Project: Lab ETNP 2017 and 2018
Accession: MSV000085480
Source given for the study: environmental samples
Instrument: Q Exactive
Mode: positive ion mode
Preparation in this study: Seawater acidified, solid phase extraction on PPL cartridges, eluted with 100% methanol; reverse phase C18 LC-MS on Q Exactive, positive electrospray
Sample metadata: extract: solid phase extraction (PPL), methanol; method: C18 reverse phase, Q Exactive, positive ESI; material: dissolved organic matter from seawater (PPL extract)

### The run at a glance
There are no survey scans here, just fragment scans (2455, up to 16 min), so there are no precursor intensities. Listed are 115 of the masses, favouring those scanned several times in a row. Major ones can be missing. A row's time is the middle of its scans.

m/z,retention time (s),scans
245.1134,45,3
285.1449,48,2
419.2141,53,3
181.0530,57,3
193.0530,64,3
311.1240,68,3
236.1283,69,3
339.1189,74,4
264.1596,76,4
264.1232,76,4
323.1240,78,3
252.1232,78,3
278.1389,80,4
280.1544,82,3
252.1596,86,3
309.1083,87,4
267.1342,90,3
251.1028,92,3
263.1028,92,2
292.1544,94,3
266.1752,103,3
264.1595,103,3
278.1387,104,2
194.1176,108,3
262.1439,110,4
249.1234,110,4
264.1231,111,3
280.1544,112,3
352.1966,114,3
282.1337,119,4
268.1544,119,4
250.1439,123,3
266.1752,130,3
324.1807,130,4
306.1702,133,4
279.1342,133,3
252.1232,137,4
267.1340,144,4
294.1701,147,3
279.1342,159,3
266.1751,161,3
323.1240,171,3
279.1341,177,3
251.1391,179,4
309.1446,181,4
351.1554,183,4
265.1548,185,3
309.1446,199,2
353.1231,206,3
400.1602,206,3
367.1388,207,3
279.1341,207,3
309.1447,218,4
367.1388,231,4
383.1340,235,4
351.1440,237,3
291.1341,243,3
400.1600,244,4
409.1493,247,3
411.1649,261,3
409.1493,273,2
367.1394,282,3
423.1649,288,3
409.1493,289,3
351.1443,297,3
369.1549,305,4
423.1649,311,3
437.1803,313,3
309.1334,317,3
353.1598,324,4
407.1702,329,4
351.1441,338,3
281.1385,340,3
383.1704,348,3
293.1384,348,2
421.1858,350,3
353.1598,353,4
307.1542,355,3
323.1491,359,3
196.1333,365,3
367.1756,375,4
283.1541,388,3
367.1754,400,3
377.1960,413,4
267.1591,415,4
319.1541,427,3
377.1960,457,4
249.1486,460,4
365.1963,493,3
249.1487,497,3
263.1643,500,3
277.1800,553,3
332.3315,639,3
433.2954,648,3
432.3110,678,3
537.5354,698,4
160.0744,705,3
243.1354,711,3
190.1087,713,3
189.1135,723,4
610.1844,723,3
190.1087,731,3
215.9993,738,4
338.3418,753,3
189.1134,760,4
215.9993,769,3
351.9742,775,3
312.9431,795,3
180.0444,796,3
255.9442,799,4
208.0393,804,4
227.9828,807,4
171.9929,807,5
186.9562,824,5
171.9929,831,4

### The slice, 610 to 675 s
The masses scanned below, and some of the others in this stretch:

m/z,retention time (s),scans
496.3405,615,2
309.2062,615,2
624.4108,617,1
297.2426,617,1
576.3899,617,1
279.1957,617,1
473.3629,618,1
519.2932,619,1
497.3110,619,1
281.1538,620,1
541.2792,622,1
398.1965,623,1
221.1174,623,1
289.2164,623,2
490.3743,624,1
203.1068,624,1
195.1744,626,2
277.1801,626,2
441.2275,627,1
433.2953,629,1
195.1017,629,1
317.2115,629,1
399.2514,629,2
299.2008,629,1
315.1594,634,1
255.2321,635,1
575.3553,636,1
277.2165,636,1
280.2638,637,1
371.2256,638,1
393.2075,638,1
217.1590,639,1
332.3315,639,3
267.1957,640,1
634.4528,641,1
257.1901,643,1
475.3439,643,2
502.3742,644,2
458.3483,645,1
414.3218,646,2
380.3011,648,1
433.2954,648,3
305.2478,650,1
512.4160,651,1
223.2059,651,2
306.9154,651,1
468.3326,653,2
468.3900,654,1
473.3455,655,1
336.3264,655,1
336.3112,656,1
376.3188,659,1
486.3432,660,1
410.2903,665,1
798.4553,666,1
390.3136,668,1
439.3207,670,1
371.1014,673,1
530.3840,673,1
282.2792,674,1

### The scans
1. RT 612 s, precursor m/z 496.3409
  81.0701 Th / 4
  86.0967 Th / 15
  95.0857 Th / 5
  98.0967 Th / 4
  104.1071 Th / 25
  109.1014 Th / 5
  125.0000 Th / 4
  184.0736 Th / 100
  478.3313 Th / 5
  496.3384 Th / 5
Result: LPC 16:0, C24H50NO7P, [M+H]+; lysophosphatidylcholine by its class-specific fragments.
Assigned peaks:
- 81.0701 = C6H9+
- 86.0967 = C5H12N+
- 95.0857 = C7H11+
- 98.0967 = C6H12N+
- 104.1071 = C5H14NO+
- 109.1014 = C8H13+
- 125.0000 = C2H6O4P+
- 184.0736 = C5H15NO4P+
- 496.3384 = C24H51NO7P+ (precursor)

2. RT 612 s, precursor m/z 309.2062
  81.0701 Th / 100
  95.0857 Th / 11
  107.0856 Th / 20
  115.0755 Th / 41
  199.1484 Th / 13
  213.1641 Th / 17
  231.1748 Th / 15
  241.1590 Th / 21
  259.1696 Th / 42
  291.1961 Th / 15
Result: Ion formula C18H29O4+; adduct and structure open. Confidence 1.00.
Assigned peaks:
- 81.0701 = C6H9+
- 95.0857 = C7H11+
- 107.0856 = C8H11+
- 115.0755 = C6H11O2+
- 199.1484 = C15H19+
- 213.1641 = C16H21+
- 231.1748 = C16H23O+ loss of C2H6O3
- 241.1590 = C17H21O+
- 259.1696 = C17H23O2+
- 291.1961 = C18H27O3+ loss of H2O

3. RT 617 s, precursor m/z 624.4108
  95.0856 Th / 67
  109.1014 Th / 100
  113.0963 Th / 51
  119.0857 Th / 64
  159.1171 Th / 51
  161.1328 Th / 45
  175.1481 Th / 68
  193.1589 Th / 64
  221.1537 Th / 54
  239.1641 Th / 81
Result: Tentative composition C34H58NO9+. Confidence 0.74.
Assigned peaks:
- 95.0856 = C7H11+
- 109.1014 = C8H13+
- 113.0963 = C7H13O+
- 119.0857 = C9H11+
- 161.1328 = C12H17+
- 175.1481 = C13H19+
- 193.1589 = C13H21O+
- 221.1537 = C14H21O2+
- 239.1641 = C14H23O3+

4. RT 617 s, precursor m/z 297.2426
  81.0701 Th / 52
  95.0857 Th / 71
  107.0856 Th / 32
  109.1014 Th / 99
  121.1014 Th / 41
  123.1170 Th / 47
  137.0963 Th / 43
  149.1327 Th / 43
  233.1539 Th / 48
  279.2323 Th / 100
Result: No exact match. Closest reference: 8-[3-oxo-2-[(E)-pent-2-enyl]cyclopenten-1-yl]octanoic acid, CCC=CCC1=C(CCCCCCCC(=O)O)CCC1=O ([M+H]+ 293.2111), shifted by +4.0313 (+H4). Ion C18H33O3+, neutral C18H32O3. Treat the relationship as a lead only.
Assigned peaks:
- 81.0701 = C6H9+
- 95.0857 = C7H11+
- 107.0856 = C8H11+
- 109.1014 = C8H13+
- 123.1170 = C9H15+
- 137.0963 = C9H13O+
- 149.1327 = C11H17+
- 279.2323 = C18H31O2+ loss of H2O

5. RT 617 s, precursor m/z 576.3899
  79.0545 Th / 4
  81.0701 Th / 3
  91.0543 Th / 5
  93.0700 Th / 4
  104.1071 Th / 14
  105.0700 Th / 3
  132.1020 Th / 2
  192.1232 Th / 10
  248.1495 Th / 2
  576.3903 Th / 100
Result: Ion formula C33H54NO7+; adduct and structure open. Confidence 0.99.
Assigned peaks:
- 79.0545 = C6H7+
- 81.0701 = C6H9+
- 91.0543 = C7H7+
- 93.0700 = C7H9+
- 104.1071 = C5H14NO+
- 105.0700 = C8H9+
- 132.1020 = C6H14NO2+
- 192.1232 = C8H18NO4+
- 248.1495 = C11H22NO5+
- 576.3903 = C33H54NO7+ (precursor)

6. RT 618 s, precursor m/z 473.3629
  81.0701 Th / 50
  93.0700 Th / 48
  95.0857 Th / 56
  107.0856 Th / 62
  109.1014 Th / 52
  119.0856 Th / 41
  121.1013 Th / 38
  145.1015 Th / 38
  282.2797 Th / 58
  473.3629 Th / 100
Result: Ion formula C30H49O4+; adduct and structure open. Confidence 0.99.
Assigned peaks:
- 81.0701 = C6H9+
- 93.0700 = C7H9+
- 95.0857 = C7H11+
- 107.0856 = C8H11+
- 109.1014 = C8H13+
- 119.0856 = C9H11+
- 473.3629 = C30H49O4+ (precursor)

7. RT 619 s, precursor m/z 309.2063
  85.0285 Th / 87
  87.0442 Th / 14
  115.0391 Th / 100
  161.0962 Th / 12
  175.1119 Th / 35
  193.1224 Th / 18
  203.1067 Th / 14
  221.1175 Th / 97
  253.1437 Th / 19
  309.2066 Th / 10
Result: Ion formula C18H29O4+; adduct and structure open. Confidence 0.97.
Assigned peaks:
- 85.0285 = C4H5O2+
- 87.0442 = C4H7O2+
- 115.0391 = C5H7O3+
- 161.0962 = C11H13O+
- 175.1119 = C12H15O+
- 193.1224 = C12H17O2+
- 221.1175 = C13H17O3+ loss of C5H12O
- 253.1437 = C14H21O4+ loss of C4H8
- 309.2066 = C18H29O4+ (precursor)

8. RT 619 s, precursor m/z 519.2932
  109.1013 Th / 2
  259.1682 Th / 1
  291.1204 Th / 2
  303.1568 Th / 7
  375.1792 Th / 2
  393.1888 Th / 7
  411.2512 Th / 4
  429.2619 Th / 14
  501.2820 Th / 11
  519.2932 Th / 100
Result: Ion C27H44NaO8+, likely [M+Na]+ of C27H44O8; structure open. Confidence 0.96.
Assigned peaks:
- 109.1013 = C8H13+
- 291.1204 = C14H20NaO5+
- 303.1568 = C16H24NaO4+
- 375.1792 = C19H28NaO6+
- 393.1888 = C19H30NaO7+
- 411.2512 = C24H36NaO4+
- 429.2619 = C24H38NaO5+ loss of C3H6O3
- 501.2820 = C27H42NaO7+ loss of H2O
- 519.2932 = C27H44NaO8+ (precursor)

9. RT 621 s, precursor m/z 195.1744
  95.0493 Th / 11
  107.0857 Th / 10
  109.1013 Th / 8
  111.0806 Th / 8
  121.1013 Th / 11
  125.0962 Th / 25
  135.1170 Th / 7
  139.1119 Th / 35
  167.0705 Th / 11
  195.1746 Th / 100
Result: Ion C13H23O+, likely [M+H]+ of C13H22O; structure open. Confidence 0.97.
Assigned peaks:
- 95.0493 = C6H7O+
- 107.0857 = C8H11+ loss of C5H12O
- 109.1013 = C8H13+ loss of C5H10O
- 111.0806 = C7H11O+ loss of C6H12
- 125.0962 = C8H13O+ loss of C5H10
- 135.1170 = C10H15+ loss of C3H8O
- 139.1119 = C9H15O+ loss of C4H8
- 195.1746 = C13H23O+ (precursor)

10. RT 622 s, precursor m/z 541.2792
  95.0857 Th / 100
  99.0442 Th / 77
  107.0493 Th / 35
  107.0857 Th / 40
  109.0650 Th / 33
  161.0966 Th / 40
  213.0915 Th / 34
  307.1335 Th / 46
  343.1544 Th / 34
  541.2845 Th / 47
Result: Ion formula C31H41O8+; adduct and structure open. Confidence 0.99.
Assigned peaks:
- 95.0857 = C7H11+
- 99.0442 = C5H7O2+
- 107.0493 = C7H7O+
- 107.0857 = C8H11+
- 109.0650 = C7H9O+
- 161.0966 = C11H13O+
- 213.0915 = C14H13O2+
- 307.1335 = C20H19O3+
- 343.1544 = C20H23O5+
- 541.2845 = C31H41O8+ (precursor)

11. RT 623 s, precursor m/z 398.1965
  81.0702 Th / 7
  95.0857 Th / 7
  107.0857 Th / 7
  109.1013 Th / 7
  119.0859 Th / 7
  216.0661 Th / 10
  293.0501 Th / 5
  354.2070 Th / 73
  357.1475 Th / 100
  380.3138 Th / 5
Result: Losses from the precursor: CO2 to 354.2070. Fragments with one fitting formula: 119.0859 C9H11+, 109.1013 C8H13+, 107.0857 C8H11+, 95.0857 C7H11+, 81.0702 C6H9+. No formula scored well. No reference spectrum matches.

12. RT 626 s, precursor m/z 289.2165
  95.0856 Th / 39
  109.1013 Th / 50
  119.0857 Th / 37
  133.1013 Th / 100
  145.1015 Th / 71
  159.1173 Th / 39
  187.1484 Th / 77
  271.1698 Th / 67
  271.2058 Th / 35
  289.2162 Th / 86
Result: Ion formula C19H29O2+; adduct and structure open. Confidence 1.00.
Assigned peaks:
- 95.0856 = C7H11+
- 109.1013 = C8H13+
- 119.0857 = C9H11+
- 187.1484 = C14H19+
- 271.2058 = C19H27O+ loss of H2O
- 289.2162 = C19H29O2+ (precursor)

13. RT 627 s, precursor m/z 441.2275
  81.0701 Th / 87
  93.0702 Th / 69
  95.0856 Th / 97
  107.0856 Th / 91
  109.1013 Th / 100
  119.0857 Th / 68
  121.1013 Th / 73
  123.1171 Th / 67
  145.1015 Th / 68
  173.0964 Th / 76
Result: Tentative composition C26H33O6+. Confidence 0.78.
Assigned peaks:
- 81.0701 = C6H9+
- 93.0702 = C7H9+
- 95.0856 = C7H11+
- 107.0856 = C8H11+
- 109.1013 = C8H13+
- 119.0857 = C9H11+
- 123.1171 = C9H15+
- 173.0964 = C12H13O+

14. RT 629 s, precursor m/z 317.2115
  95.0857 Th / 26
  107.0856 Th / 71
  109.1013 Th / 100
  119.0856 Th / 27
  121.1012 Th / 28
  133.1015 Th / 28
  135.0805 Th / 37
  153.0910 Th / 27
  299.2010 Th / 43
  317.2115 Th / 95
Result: Ion C20H29O3+, likely [M+H]+ of C20H28O3; structure open. Confidence 0.76.
Assigned peaks:
- 95.0857 = C7H11+
- 107.0856 = C8H11+
- 109.1013 = C8H13+
- 119.0856 = C9H11+
- 153.0910 = C9H13O2+
- 299.2010 = C20H27O2+ loss of H2O
- 317.2115 = C20H29O3+ (precursor)

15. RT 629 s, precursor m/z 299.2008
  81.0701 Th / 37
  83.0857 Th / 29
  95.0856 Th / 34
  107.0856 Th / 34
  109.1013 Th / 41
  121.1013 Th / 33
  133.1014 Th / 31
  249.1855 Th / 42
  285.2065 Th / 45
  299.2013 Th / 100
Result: Elutes with scan 14, and the two masses fit one molecule, C20H28O3, as [M+H]+ there and [M+H-H2O]+ here. The ion is then C20H27O2+.
Assigned peaks:
- 81.0701 = C6H9+
- 83.0857 = C6H11+
- 95.0856 = C7H11+
- 107.0856 = C8H11+
- 109.1013 = C8H13+
- 249.1855 = C16H25O2+ loss of C4H2
- 299.2013 = C20H27O2+ (precursor)

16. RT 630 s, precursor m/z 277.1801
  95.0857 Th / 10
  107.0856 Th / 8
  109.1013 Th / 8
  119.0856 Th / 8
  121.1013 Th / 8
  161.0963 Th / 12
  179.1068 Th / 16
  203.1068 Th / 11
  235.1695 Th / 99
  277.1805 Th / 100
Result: Ion formula C17H25O3+; adduct and structure open. Confidence 0.98.
Assigned peaks:
- 95.0857 = C7H11+
- 107.0856 = C8H11+
- 109.1013 = C8H13+
- 119.0856 = C9H11+
- 161.0963 = C11H13O+
- 179.1068 = C11H15O2+ loss of C6H10O
- 203.1068 = C13H15O2+ loss of C4H10O
- 235.1695 = C15H23O2+ loss of C2H2O
- 277.1805 = C17H25O3+ (precursor)

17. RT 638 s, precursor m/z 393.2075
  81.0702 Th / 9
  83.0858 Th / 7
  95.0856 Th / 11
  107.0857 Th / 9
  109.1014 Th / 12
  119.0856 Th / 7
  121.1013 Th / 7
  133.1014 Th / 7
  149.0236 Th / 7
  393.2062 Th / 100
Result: Fragments with one fitting formula: 119.0856 C9H11+, 109.1014 C8H13+, 107.0857 C8H11+, 95.0856 C7H11+, 83.0858 C6H11+, 81.0702 C6H9+. No formula scored well. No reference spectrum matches.

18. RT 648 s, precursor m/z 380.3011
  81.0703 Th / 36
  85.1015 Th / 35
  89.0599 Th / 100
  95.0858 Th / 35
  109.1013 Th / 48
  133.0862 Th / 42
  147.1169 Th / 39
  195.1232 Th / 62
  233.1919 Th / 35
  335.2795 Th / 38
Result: Ion C19H42NO6+, likely [M+NH4]+ of C19H38O6; structure open. Confidence 0.87. Likely class: Carboxylic acids and derivatives. This scan alone may not settle the call.
Assigned peaks:
- 81.0703 = C6H9+
- 85.1015 = C6H13+
- 89.0599 = C4H9O2+
- 95.0858 = C7H11+
- 109.1013 = C8H13+
- 147.1169 = C11H15+
- 195.1232 = C8H19O5+
- 335.2795 = C18H39O5+ loss of CH3NO

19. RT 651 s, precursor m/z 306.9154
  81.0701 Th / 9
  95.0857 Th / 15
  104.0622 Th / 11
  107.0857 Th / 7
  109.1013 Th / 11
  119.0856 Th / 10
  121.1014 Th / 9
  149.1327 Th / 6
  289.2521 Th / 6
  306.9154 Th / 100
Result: Fragments with one fitting formula: 95.0857 C7H11+, 81.0701 C6H9+. No formula scored well. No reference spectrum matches.

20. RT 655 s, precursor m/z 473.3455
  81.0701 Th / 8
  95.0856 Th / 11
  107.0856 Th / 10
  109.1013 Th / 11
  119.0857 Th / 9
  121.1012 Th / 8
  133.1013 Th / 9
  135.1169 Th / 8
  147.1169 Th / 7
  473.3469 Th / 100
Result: Ion C24H50NaO7+, likely [M+Na]+ of C24H50O7; structure open. Confidence 0.78. Likely class: Organooxygen compounds. This ion alone may not settle the call.
Assigned peaks:
- 81.0701 = C6H9+
- 95.0856 = C7H11+
- 107.0856 = C8H11+
- 109.1013 = C8H13+
- 119.0857 = C9H11+
- 135.1169 = C10H15+
- 147.1169 = C11H15+
- 473.3469 = C24H50NaO7+ (precursor)

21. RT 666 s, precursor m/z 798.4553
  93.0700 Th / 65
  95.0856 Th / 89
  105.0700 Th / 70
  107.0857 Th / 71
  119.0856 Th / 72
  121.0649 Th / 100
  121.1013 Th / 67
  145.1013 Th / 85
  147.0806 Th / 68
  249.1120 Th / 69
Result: Fragments with one fitting formula: 121.0649 C8H9O+, 119.0856 C9H11+, 107.0857 C8H11+, 105.0700 C8H9+, 95.0856 C7H11+, 93.0700 C7H9+. No formula scored well. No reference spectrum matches.

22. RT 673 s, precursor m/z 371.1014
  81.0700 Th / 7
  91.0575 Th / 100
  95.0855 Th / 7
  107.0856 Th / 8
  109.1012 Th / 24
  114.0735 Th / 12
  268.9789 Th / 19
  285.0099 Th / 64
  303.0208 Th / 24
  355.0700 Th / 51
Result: Fragments with one fitting formula: 109.1012 C8H13+, 107.0856 C8H11+, 95.0855 C7H11+, 81.0700 C6H9+. No formula scored well. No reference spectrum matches.

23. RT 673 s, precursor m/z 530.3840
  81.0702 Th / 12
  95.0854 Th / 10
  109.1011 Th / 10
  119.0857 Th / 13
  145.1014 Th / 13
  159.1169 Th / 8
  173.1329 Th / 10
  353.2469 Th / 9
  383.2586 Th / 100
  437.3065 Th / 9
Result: Ion C32H52NO5+, likely [M+NH4]+ of C32H48O5; structure open. Confidence 0.83.
Assigned peaks:
- 81.0702 = C6H9+
- 95.0854 = C7H11+
- 109.1011 = C8H13+
- 119.0857 = C9H11+
- 173.1329 = C13H17+
- 353.2469 = C24H33O2+
- 383.2586 = C25H35O3+
- 437.3065 = C29H41O3+

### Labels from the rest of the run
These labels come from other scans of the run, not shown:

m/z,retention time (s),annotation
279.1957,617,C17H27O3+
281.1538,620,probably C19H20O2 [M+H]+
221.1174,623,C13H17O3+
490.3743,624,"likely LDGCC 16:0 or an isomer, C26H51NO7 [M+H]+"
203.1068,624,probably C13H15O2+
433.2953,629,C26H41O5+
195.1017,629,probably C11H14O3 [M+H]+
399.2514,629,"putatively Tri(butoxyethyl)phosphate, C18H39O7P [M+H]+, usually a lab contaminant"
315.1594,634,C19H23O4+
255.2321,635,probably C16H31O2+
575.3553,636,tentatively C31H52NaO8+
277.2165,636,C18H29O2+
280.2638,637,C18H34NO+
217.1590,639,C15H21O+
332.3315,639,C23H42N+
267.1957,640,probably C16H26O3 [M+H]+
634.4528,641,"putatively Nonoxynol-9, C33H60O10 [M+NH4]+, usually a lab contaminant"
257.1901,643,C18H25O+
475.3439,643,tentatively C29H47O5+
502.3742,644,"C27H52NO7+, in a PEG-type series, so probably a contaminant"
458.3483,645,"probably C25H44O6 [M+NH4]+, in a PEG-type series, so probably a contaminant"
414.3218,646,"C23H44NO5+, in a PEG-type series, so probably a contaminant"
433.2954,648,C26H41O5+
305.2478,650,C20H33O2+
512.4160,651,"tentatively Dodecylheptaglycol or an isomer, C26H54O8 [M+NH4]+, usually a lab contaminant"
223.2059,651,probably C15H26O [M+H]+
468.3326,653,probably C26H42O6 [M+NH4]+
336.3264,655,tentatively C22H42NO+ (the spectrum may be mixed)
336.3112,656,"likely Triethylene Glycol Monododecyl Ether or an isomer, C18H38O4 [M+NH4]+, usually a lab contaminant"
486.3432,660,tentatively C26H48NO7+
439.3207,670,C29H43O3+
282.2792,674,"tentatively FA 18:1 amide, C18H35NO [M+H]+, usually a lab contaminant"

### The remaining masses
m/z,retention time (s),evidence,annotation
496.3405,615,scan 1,"LPC 16:0, C24H50NO7P [M+H]+"
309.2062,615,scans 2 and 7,C18H29O4+
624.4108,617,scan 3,tentatively C34H58NO9+
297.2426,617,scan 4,probably C18H32O3 [M+H]+
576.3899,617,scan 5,C33H54NO7+
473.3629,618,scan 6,C30H49O4+
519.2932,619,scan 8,probably C27H44O8 [M+Na]+
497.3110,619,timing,probably [M+H]+ of the molecule that gives 519.2932 (C27H44O8)
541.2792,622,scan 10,C31H41O8+
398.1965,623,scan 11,unassigned
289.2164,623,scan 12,C19H29O2+
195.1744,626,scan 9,probably C13H22O [M+H]+
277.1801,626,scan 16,C17H25O3+
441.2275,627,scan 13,tentatively C26H33O6+
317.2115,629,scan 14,probably C20H28O3 [M+H]+
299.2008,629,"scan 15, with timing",probably [M+H-H2O]+ of the molecule that gives 317.2115 (C20H28O3)
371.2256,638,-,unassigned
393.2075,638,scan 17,unassigned
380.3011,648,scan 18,probably C19H38O6 [M+NH4]+
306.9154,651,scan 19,unassigned
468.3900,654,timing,probably [M+NH4]+ of the molecule that gives 473.3455 (C24H50O7)
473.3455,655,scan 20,probably C24H50O7 [M+Na]+
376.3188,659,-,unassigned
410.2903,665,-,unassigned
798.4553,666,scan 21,unassigned
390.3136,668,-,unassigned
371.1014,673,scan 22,unassigned
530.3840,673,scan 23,probably C32H48O5 [M+NH4]+

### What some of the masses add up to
- At 619 s, 2 masses probably come from one molecule, C27H44O8: 519.2932 [M+Na]+ and 497.3110 [M+H]+.
- At 629 s, 2 masses probably come from one molecule, C20H28O3: 317.2115 [M+H]+ and 299.2008 [M+H-H2O]+.
- At 655 s, 2 masses probably come from one molecule, C24H50O7: 473.3455 [M+Na]+ and 468.3900 [M+NH4]+.